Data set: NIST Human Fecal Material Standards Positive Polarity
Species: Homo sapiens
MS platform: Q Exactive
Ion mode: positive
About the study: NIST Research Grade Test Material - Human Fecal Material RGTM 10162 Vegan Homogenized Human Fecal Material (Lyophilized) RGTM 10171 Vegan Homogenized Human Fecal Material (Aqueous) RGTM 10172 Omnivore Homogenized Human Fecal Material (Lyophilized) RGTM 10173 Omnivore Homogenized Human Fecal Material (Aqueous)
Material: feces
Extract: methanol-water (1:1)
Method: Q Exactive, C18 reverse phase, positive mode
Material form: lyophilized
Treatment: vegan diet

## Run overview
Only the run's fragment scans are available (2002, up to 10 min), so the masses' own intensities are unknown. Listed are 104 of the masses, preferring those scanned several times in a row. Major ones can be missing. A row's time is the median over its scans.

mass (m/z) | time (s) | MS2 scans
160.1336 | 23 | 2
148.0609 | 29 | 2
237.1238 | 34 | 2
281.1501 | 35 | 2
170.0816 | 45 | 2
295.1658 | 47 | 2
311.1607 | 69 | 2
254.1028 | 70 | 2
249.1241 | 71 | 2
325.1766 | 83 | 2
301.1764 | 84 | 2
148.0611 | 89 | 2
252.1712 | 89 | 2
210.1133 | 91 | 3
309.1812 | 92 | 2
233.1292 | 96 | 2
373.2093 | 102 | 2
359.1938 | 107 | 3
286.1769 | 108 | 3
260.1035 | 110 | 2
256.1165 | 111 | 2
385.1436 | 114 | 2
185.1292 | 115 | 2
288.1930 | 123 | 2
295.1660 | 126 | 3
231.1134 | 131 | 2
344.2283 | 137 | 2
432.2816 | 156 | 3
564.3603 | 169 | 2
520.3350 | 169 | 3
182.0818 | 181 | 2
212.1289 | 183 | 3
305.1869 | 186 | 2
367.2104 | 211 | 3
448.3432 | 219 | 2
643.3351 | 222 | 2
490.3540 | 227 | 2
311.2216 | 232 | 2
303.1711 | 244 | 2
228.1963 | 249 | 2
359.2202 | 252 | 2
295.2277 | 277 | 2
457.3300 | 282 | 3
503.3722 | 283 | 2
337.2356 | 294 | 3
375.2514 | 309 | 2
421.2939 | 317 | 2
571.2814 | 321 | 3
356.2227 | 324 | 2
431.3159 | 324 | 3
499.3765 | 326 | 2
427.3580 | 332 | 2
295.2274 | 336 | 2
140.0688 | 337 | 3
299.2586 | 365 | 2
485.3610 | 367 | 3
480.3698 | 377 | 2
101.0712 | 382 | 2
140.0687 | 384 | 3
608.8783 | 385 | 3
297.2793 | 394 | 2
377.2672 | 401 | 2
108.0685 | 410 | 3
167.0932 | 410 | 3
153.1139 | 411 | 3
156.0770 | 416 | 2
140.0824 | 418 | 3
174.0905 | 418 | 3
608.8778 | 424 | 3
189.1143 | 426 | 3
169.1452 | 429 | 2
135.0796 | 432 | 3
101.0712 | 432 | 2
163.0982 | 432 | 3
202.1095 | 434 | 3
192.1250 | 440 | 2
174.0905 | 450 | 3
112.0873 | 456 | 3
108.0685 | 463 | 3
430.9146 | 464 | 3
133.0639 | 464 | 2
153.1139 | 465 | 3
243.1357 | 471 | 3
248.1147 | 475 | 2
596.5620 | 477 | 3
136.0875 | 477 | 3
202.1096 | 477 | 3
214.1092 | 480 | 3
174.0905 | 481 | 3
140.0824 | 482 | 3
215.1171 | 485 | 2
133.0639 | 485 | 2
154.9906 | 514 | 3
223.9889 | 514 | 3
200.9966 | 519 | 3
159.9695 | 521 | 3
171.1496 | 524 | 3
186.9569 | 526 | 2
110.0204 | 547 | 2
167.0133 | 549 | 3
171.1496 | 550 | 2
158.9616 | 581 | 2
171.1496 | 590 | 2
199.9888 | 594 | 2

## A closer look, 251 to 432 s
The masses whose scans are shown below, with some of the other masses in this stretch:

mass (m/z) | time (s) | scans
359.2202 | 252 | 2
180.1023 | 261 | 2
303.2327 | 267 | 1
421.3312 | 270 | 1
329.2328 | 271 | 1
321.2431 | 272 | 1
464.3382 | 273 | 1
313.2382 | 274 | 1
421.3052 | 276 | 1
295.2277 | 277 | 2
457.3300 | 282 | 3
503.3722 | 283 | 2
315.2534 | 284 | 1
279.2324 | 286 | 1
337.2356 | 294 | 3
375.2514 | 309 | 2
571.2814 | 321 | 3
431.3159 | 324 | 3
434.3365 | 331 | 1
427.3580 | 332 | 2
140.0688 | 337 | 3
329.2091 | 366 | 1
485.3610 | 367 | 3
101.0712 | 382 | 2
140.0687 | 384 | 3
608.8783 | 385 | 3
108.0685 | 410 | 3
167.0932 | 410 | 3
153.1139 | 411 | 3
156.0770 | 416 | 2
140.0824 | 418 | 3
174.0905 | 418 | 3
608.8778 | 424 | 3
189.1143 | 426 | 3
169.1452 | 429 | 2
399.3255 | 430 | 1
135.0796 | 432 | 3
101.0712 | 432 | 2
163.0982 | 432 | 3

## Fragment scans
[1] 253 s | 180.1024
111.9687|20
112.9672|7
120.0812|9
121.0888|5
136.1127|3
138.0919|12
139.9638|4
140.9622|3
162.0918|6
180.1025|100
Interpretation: Losses from the precursor: H2O to 162.0918, C2H2O to 138.0919, CO2 to 136.1127, C2H4O2 to 120.0812. Assigned product ions: 162.0918 C10H12NO+, 138.0919 C8H12NO+, 136.1127 C9H14N+, 120.0812 C8H10N+. Best ion formula, uncertain: C10H14NO2+.

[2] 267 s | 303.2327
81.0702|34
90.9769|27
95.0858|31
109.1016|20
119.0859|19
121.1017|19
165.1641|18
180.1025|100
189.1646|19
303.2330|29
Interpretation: Fragment formulas: 189.1646 C14H21+, 121.1017 C9H13+, 119.0859 C9H11+, 109.1016 C8H13+, 95.0858 C7H11+, 81.0702 C6H9+. Composition C20H31O2+; not identified further. (p = 1.00)

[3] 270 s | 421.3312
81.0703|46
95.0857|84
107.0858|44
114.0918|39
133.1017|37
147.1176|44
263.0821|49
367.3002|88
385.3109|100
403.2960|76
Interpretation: Composition C26H45O4+; not identified further. (p = 1.00) Class: Steroids and steroid derivatives.

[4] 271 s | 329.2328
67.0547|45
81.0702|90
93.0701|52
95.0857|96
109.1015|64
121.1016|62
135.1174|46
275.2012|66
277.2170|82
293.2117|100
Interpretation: Composition C18H33O5+; not identified further. (p = 1.00) Class: Fatty Acyls.

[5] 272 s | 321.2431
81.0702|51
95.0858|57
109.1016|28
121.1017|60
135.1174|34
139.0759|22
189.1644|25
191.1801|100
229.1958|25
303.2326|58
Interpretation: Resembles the [M+H-H2O]+ spectrum of FA 20:3 (m/z 289.2526); the precursor differs by +O2. That gives C20H33O3+. Treat the relationship as a lead only.

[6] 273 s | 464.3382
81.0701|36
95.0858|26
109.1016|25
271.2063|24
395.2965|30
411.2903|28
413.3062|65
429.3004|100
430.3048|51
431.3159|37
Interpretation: Losses from the precursor: H2O + NH3 to 429.3004. Best ion formula, uncertain: C27H46NO5+. (p = 0.60)

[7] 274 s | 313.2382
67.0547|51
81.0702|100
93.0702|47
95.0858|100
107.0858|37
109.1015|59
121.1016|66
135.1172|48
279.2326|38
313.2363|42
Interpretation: Fragment formulas: 121.1016 C9H13+, 109.1015 C8H13+, 95.0858 C7H11+, 81.0702 C6H9+. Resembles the [M+H]+ spectrum of FA 18:2;O (m/z 297.2424); the precursor differs by +O. Formula C18H32O4, [M+H]+. Reads as an extra oxygen (hydroxylated or oxidized form). The formula is firmer than the structure.

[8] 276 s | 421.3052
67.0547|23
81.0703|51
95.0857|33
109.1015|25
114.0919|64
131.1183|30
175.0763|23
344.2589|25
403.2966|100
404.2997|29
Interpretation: Fragments: 403.2966 C24H39N2O3+, 114.0919 C6H12NO+, 81.0703 C6H9+. Best ion formula, uncertain: C24H41N2O4+. (p = 0.59)

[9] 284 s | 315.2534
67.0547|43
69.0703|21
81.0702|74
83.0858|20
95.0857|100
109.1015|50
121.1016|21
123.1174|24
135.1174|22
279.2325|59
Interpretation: Losses from the precursor: 2 H2O to 279.2325. Peaks explained: 95.0857 C7H11+, 81.0702 C6H9+. Tentatively the lipid FA 18:1;O2 (C18H34O4, [M+H]+). (p = 0.53)

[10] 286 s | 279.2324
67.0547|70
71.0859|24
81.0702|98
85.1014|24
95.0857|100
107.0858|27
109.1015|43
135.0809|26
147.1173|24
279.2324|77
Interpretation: Elutes with scan 9, and the two masses fit one molecule, C18H34O4, as [M+H]+ there and [M+H-2H2O]+ here. That would make the ion C18H31O2+.

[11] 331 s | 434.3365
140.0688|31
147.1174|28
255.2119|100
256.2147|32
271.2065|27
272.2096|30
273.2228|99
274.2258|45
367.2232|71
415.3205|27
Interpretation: Small ions: 147.1174 C11H15+. No confident formula. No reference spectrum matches.

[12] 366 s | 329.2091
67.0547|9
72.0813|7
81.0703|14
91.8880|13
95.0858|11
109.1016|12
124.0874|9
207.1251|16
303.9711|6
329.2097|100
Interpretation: Composition C19H30NaO3+; not identified further. This ion alone may not settle the call.

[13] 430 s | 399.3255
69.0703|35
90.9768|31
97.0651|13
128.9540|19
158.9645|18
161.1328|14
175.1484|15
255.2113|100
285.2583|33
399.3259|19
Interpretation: Small ions: 161.1328 C12H17+, 97.0651 C6H9O+, 69.0703 C5H9+. Candidate ion formulas, none certain: C27H43O2+, score 0.26. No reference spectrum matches.

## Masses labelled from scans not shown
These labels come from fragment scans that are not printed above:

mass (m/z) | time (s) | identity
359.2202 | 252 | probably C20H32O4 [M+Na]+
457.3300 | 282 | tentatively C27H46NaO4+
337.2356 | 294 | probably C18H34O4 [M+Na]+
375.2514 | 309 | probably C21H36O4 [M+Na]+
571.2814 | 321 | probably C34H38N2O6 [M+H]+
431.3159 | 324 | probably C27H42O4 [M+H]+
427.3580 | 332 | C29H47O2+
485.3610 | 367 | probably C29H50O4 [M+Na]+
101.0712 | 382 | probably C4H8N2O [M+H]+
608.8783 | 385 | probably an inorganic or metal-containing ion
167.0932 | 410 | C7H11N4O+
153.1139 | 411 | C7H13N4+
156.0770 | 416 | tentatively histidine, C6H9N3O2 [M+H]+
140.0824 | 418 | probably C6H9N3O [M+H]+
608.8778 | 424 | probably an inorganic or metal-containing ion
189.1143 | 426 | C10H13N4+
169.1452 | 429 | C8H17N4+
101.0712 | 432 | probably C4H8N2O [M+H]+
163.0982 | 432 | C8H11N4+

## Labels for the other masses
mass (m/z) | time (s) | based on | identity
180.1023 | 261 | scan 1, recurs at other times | tentatively C10H14NO2+ (perhaps background, or a peak's tail)
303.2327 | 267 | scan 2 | C20H31O2+
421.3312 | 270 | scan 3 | C26H45O4+
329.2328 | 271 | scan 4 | C18H33O5+
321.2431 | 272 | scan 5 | C20H33O3+
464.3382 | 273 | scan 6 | tentatively C27H46NO5+
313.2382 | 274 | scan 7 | probably C18H32O4 [M+H]+
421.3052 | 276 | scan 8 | tentatively C24H41N2O4+
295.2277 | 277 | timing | probably [M+H-H2O]+ of the molecule that gives 313.2382 (C18H32O4)
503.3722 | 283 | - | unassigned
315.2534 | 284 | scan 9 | tentatively FA 18:1;O2, C18H34O4 [M+H]+
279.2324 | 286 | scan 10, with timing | probably [M+H-2H2O]+ of the molecule that gives 315.2534 (tentatively FA 18:1;O2)
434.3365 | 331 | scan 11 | unassigned
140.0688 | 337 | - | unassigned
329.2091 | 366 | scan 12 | probably C19H30NaO3+
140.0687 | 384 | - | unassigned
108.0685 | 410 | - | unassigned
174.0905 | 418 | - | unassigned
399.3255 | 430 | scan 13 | unassigned
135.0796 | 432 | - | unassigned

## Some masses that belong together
- At 274 s, 2 masses probably come from one molecule, C18H32O4: 313.2382 [M+H]+ and 295.2277 [M+H-H2O]+.
- At 284 s, 2 masses probably come from one molecule, tentatively FA 18:1;O2 (C18H34O4): 315.2534 [M+H]+ and 279.2324 [M+H-2H2O]+.